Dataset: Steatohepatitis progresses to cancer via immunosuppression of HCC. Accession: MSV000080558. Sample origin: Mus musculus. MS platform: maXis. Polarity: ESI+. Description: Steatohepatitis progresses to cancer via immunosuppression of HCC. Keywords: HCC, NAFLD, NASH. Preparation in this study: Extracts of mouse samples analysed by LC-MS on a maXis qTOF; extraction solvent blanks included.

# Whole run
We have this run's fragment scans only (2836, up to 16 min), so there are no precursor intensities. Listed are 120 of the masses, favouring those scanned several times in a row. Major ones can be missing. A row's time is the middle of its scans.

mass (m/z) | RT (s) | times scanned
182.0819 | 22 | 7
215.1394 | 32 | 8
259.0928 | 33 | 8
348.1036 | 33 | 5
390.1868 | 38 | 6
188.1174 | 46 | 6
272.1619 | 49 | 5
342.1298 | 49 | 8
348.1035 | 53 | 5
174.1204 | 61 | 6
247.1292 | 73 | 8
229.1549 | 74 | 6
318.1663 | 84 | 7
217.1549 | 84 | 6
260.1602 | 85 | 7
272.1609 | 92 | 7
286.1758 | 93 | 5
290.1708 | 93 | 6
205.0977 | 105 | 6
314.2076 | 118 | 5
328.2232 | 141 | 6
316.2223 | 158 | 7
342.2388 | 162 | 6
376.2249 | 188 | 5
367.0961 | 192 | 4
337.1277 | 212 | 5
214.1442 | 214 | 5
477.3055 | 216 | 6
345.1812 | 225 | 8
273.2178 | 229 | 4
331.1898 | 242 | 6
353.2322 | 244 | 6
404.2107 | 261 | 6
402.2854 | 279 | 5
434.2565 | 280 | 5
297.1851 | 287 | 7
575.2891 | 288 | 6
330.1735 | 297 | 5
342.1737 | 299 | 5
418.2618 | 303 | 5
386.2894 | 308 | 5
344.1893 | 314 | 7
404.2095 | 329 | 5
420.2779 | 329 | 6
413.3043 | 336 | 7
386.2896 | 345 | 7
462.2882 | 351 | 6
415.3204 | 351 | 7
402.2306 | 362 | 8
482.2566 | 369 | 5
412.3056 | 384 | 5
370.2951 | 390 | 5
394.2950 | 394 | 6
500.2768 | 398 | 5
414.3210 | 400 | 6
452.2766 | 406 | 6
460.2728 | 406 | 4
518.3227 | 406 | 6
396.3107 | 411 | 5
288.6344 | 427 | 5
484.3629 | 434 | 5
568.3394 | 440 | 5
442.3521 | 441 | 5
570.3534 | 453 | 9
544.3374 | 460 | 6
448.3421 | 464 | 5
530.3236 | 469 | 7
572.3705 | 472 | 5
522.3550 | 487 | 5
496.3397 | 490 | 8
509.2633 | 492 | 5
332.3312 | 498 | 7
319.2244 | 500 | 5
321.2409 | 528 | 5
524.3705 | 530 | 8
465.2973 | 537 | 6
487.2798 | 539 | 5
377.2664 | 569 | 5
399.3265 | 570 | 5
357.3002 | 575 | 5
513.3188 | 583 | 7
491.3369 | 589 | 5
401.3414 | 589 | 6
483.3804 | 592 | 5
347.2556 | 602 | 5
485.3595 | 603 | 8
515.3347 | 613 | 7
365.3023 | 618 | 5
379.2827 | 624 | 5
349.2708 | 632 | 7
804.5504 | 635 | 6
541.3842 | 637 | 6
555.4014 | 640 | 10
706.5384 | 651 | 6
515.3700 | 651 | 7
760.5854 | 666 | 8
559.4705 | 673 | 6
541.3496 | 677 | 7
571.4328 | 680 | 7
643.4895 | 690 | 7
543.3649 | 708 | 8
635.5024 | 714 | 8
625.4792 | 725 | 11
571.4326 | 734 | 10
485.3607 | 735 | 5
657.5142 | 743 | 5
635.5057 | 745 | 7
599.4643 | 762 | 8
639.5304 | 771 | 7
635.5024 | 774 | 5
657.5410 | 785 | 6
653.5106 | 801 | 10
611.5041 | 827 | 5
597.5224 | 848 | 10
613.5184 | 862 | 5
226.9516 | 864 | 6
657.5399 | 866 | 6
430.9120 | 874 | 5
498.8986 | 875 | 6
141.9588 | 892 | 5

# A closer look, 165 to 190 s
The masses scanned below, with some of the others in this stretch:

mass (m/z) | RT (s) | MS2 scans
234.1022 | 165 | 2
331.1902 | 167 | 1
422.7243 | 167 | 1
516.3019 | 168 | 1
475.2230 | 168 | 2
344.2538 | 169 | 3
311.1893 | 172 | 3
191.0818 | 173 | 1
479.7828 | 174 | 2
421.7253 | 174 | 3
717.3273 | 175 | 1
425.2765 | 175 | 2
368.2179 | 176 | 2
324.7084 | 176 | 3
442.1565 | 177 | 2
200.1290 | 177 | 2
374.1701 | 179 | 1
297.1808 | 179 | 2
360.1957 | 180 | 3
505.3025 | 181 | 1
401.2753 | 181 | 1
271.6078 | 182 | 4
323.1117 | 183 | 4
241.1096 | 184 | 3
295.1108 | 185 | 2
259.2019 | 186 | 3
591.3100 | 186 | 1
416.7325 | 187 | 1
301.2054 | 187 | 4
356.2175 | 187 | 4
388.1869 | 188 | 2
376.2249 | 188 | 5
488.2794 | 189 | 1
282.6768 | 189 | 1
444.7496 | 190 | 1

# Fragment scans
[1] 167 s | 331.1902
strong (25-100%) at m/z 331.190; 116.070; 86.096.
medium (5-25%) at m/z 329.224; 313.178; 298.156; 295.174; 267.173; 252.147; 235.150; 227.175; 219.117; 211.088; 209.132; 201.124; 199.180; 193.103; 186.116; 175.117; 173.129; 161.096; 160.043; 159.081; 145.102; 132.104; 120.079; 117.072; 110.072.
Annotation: Fragments with one fitting formula: 145.102 C11H13+, 116.070 C5H10NO2+, 86.096 C5H12N+. Possible markers: 86.096 (leucine or isoleucine immonium). No formula scored well. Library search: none.

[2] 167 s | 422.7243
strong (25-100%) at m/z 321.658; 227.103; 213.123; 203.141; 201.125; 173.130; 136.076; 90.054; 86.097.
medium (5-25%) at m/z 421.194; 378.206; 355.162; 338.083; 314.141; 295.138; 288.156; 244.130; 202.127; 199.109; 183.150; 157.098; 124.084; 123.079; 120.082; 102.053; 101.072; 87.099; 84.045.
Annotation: Fragments with one fitting formula: 136.076 C8H10NO+, 90.054 C3H8NO2+, 86.097 C5H12N+, 84.045 C4H6NO+. Possible markers: 136.076 (tyrosine immonium), 86.097 (leucine or isoleucine immonium), 84.045 (glutamate or glutamine fragment). No formula scored well. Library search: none.

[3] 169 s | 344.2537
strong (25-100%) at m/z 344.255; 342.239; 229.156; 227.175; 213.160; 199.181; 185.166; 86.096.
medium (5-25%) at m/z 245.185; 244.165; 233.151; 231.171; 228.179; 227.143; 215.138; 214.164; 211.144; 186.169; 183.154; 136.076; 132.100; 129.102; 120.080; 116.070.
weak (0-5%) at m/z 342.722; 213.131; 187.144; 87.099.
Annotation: [M+H]+ of C17H33N3O4; a weak lead is Leu-Ile-Val, CCC(C)C(NC(=O)C(N)CC(C)C)C(=O)NC(C(=O)O)C(C)C or something close to it. Confidence 0.52.
Assigned peaks: 344.255 = C17H34N3O4+ (precursor) | 245.185 = C12H25N2O3+ (loss of C5H9NO) | 244.165 = C11H22N3O3+ | 231.171 = C11H23N2O3+ | 229.156 = C11H21N2O3+ | 227.175 = C12H23N2O2+ | 213.160 = C11H21N2O2+ | 211.144 = C11H19N2O2+ | 199.181 = C11H23N2O+ | 187.144 = C9H19N2O2+ | 185.166 = C10H21N2O+ | 136.076 = C8H10NO+ | 129.102 = C6H13N2O+ | 120.080 = C8H10N+ | 116.070 = C5H10NO2+ | 86.096 = C5H12N+

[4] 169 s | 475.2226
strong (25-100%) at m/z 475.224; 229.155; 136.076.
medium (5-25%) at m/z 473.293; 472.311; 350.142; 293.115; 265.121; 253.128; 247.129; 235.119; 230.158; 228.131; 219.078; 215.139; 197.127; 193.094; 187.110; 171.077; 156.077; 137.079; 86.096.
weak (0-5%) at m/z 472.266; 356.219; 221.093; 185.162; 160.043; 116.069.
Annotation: Likely formula C20H34N4O7S ([M+H]+, ion C20H35N4O7S+). A better scan would help confirm this. Confidence 0.93.
Assigned peaks: 475.224 = C20H35N4O7S+ (precursor) | 356.219 = C17H30N3O5+ | 350.142 = C18H24NO4S+ | 293.115 = C11H21N2O5S+ | 265.121 = C10H21N2O4S+ | 247.129 = C10H19N2O5+ | 235.119 = C11H15N4O2+ | 229.155 = C11H21N2O3+ | 221.093 = C11H13N2O3+ | 215.139 = C10H19N2O3+ | 187.110 = C11H13N3+• | 171.077 = C7H11N2O3+ | 160.043 = C6H10NO2S+ | 156.077 = C6H10N3O2+ | 136.076 = C8H10NO+ | 86.096 = C5H12N+
Ranked candidates for C20H34N4O7S [M+H]+: CCC(C)C(NC(=O)C1CCCN1C(=O)C(CCSC)NC(=O)C(N)CC(=O)O)C(=O)O (in silico): 0.08 | CSCCC(NC(=O)C(N)CC(=O)O)C(=O)N1CCCC1C(=O)NC(CC(C)C)C(=O)O (in silico): 0.03 | none of these: 0.89

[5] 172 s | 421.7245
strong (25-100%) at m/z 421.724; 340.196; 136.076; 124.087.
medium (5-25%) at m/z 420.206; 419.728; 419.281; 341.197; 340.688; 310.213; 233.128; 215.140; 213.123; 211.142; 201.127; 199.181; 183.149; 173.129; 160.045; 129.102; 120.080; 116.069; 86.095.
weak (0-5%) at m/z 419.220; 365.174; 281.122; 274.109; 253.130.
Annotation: Fragments with one fitting formula: 136.076 C8H10NO+, 129.102 C6H13N2O+, 124.087 C6H10N3+, 120.080 C8H10N+. Possible markers: 136.076 (tyrosine immonium), 120.080 (phenylalanine immonium). No formula scored well. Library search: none.

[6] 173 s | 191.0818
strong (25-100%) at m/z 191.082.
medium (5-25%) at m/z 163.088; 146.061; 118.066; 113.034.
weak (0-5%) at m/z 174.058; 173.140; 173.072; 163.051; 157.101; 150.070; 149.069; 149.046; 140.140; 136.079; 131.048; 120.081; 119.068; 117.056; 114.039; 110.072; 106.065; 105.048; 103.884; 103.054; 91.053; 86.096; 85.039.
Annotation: Likely formula C10H10N2O2 ([M+H]+, ion C10H11N2O2+). Confidence 0.71.
Assigned peaks: 191.082 = C10H11N2O2+ (precursor) | 163.051 = C8H7N2O2+ (loss of C2H4) | 146.061 = C9H8NO+ (loss of CH3NO) | 120.081 = C8H10N+ (loss of C2HNO2) | 118.066 = C8H8N+ (loss of C2H3NO2) | 113.034 = C4H5N2O2+ (loss of C6H6) | 106.065 = C7H8N+ (loss of C3H3NO2) | 103.054 = C8H7+ (loss of C2H4N2O2) | 91.053 = C7H7+ | 85.039 = C3H5N2O+

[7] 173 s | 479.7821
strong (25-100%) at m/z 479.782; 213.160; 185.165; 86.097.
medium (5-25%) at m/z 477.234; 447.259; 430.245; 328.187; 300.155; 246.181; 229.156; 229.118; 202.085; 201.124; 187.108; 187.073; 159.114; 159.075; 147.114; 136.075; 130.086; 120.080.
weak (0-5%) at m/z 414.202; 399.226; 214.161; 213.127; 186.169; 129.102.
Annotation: Fragments with one fitting formula: 130.086 C6H12NO2+, 120.080 C8H10N+, 86.097 C5H12N+. Possible markers: 86.097 (leucine or isoleucine immonium). No formula scored well. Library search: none.

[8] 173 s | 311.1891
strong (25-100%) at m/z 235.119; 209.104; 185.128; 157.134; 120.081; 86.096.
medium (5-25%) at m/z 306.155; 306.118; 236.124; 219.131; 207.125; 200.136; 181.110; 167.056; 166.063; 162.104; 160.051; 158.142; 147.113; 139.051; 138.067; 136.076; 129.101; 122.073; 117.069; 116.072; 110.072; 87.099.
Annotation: Fragments with one fitting formula: 136.076 C8H10NO+, 120.081 C8H10N+, 86.096 C5H12N+. Possible markers: 136.076 (tyrosine immonium), 120.081 (phenylalanine immonium), 86.096 (leucine or isoleucine immonium). No formula scored well. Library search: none.

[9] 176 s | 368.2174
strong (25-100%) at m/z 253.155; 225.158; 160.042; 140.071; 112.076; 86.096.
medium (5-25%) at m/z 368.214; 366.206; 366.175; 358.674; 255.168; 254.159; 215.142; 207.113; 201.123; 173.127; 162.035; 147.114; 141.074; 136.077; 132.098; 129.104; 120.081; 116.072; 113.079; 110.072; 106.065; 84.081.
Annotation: Likely formula C18H29N3O5 ([M+H]+, ion C18H30N3O5+). A better scan would help confirm this. Confidence 0.74.
Assigned peaks: 368.214 = C18H30N3O5+ (precursor) | 253.155 = C13H21N2O3+ | 215.142 = C13H17N3+• | 207.113 = C11H15N2O2+ | 201.123 = C9H17N2O3+ | 140.071 = C7H10NO2+ | 120.081 = C8H10N+ | 112.076 = C6H10NO+ | 106.065 = C7H8N+ | 86.096 = C5H12N+ | 84.081 = C5H10N+
Ranked candidates for C18H29N3O5 [M+H]+: CCC(C)C(NC(=O)C1CCCN1C(C)=O)C(=O)N1CCCC1C(=O)O (in silico): 0.06 | CC(=O)N1CCCC1C(=O)NC(CC(C)C)C(=O)N1CCCC1C(=O)O (in silico): 0.04 | none of these: 0.90

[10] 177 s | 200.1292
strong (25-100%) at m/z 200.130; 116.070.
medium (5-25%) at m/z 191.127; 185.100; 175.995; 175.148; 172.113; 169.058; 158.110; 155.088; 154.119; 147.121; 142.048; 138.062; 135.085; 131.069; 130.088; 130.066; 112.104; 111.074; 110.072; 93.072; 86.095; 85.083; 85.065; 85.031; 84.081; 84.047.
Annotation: Fragments with one fitting formula: 116.070 C5H10NO2+, 85.065 C5H9O+, 84.081 C5H10N+. Possible markers: 84.081 (lysine or pipecolate immonium). No formula scored well. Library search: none.

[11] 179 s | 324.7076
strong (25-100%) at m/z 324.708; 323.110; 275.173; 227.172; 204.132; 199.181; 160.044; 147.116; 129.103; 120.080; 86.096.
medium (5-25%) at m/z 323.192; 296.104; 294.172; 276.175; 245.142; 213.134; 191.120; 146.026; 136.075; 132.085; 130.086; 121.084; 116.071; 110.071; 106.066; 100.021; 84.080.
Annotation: Fragments with one fitting formula: 120.080 C8H10N+, 116.071 C5H10NO2+, 110.071 C5H8N3+, 106.066 C7H8N+, 86.096 C5H12N+. Possible markers: 120.080 (phenylalanine immonium), 110.071 (histidine immonium), 86.096 (leucine or isoleucine immonium). No formula scored well. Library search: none.

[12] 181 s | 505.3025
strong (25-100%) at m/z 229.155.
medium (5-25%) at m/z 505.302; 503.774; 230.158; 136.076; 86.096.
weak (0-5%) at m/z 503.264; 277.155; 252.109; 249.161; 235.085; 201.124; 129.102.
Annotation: [M+H]+ of C26H40N4O6; a weak lead is CCC(C)C(NC(=O)C1CCCN1C(=O)C(NC(=O)C(N)Cc1ccc(O)cc1)C(C)CC)C(=O)O or something close to it. Confidence 0.53.
Assigned peaks: 505.302 = C26H41N4O6+ (precursor) | 229.155 = C11H21N2O3+ | 136.076 = C8H10NO+ | 86.096 = C5H12N+
Ranked candidates for C26H40N4O6 [M+H]+: CCC(C)C(NC(=O)C1CCCN1C(=O)C(NC(=O)C(N)Cc1ccc(O)cc1)C(C)CC)C(=O)O: 0.38 | CCC(C)C(NC(=O)C1CCCN1C(=O)C(CC(C)C)NC(=O)C(N)Cc1ccc(O)cc1)C(=O)O (in silico): 0.03 | CCC(C)C(NC(=O)C(N)Cc1ccc(O)cc1)C(=O)N1CCCC1C(=O)NC(CC(C)C)C(=O)O (in silico): 0.03 | none of these: 0.56

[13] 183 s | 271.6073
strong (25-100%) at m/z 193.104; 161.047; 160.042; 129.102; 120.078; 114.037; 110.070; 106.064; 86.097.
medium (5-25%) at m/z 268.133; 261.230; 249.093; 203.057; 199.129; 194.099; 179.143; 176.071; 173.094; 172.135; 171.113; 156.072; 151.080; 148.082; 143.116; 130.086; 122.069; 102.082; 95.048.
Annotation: No formula scored well. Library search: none.

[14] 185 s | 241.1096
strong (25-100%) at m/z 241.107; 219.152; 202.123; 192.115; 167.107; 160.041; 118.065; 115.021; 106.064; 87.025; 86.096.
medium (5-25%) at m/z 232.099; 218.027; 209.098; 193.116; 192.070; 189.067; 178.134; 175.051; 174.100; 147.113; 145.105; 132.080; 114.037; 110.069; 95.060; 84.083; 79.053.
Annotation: Fragments with one fitting formula: 132.080 C9H10N+, 118.065 C8H8N+, 106.064 C7H8N+, 95.060 C5H7N2+, 86.096 C5H12N+. Possible markers: 86.096 (leucine or isoleucine immonium). No formula scored well. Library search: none.

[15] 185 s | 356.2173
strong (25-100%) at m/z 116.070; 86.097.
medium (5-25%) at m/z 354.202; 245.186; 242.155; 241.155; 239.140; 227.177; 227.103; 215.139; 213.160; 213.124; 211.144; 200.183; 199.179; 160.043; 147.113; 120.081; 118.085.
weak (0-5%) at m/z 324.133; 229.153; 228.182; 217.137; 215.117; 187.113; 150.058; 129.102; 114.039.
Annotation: Likely formula C17H29N3O5 ([M+H]+, ion C17H30N3O5+). Confidence 0.82.
Assigned peaks: 245.186 = C12H25N2O3+ | 242.155 = C16H20NO+ | 241.155 = C12H21N2O3+ | 239.140 = C12H19N2O3+ | 229.153 = C11H21N2O3+ | 227.103 = C10H15N2O4+ | 215.139 = C10H19N2O3+ | 213.160 = C11H21N2O2+ | 213.124 = C10H17N2O3+ | 211.144 = C11H19N2O2+ | 199.179 = C11H23N2O+ | 147.113 = C6H15N2O2+ | 129.102 = C6H13N2O+ | 120.081 = C8H10N+ | 116.070 = C5H10NO2+ | 86.097 = C5H12N+
Ranked candidates for C17H29N3O5 [M+H]+: CCCNC1OC1C(=O)NC(C(=O)N1CCCC1C(=O)O)C(C)CC: 0.14 | CCCNC(=O)C1OC1NC(C(=O)N1CCCC1C(=O)O)C(C)CC: 0.04 | CCC(=O)NC(C)C(=O)NC(CC(C)C)C(=O)N1CCCC1C(=O)O (in silico): 0.04 | none of these: 0.78

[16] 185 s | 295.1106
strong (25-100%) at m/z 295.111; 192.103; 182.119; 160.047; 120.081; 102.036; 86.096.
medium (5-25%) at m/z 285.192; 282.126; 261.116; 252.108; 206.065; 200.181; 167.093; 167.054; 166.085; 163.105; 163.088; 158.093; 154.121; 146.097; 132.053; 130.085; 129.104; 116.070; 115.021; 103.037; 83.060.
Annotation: Tentative composition C14H19N2O3S+. A better scan would help confirm this.

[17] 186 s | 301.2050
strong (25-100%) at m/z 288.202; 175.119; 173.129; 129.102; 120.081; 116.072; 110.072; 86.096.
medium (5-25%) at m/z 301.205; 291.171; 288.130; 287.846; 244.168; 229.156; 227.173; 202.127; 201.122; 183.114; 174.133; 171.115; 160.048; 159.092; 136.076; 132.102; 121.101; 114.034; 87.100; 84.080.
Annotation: Fragments with one fitting formula: 129.102 C6H13N2O+, 121.101 C9H13+, 86.096 C5H12N+, 84.080 C5H10N+. Possible markers: 86.096 (leucine or isoleucine immonium), 84.080 (lysine or pipecolate immonium). No formula scored well. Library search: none.

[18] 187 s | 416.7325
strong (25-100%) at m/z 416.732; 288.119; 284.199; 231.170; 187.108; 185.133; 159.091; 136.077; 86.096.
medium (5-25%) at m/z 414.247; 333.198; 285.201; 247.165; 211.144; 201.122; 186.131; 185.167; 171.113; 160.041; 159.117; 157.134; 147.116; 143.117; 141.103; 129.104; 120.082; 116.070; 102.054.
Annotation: Fragments with one fitting formula: 159.117 C12H15+, 159.091 C10H11N2+, 157.134 C8H17N2O+, 141.103 C7H13N2O+, 116.070 C5H10NO2+, 86.096 C5H12N+. Possible markers: 159.091 (tryptophan immonium), 86.096 (leucine or isoleucine immonium). No formula scored well. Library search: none.

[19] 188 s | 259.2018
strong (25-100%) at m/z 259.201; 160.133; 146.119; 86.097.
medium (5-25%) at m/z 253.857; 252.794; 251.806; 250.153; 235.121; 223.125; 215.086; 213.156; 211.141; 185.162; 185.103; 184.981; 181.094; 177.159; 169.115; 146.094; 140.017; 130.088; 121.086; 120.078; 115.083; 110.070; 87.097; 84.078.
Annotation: Likely formula C13H26N2O3 ([M+H]+, ion C13H27N2O3+). Confidence 0.86.
Assigned peaks: 259.201 = C13H27N2O3+ (precursor) | 177.159 = C8H21N2O2+ (loss of C5H6O) | 160.133 = C8H18NO2+ (loss of C5H9NO) | 121.086 = C5H13O3+ | 86.097 = C5H12N+

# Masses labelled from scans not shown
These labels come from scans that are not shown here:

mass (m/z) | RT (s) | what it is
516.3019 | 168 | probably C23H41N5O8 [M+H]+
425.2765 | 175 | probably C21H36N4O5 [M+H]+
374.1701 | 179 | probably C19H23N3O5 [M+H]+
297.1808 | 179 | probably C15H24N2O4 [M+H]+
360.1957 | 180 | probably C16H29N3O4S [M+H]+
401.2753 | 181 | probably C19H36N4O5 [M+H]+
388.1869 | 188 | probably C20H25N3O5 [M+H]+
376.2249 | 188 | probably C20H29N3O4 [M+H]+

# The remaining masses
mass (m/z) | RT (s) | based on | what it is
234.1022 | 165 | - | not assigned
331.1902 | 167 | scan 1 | not assigned
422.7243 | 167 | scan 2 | not assigned
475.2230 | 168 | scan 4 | probably C20H34N4O7S [M+H]+
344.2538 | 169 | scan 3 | tentatively Leu-Ile-Val or an isomer, C17H33N3O4 [M+H]+
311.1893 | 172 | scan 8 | not assigned
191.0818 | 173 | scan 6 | probably C10H10N2O2 [M+H]+
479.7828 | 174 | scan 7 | not assigned
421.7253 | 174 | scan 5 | not assigned
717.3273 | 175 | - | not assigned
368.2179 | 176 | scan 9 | probably C18H29N3O5 [M+H]+
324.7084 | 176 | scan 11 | not assigned
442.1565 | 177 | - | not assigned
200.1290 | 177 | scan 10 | not assigned
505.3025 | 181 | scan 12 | tentatively CCC(C)C(NC(=O)C1CCCN1C(=O)C(NC(=O)C(N)Cc1ccc(O)cc1)C(C)CC)C(=O)O or an isomer, C26H40N4O6 [M+H]+
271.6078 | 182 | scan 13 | not assigned
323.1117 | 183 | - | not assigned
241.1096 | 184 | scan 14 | not assigned
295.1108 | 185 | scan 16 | tentatively C14H19N2O3S+
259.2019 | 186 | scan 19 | probably C13H26N2O3 [M+H]+
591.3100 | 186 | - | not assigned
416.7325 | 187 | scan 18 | not assigned
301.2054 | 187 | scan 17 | not assigned
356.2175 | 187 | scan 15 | probably C17H29N3O5 [M+H]+
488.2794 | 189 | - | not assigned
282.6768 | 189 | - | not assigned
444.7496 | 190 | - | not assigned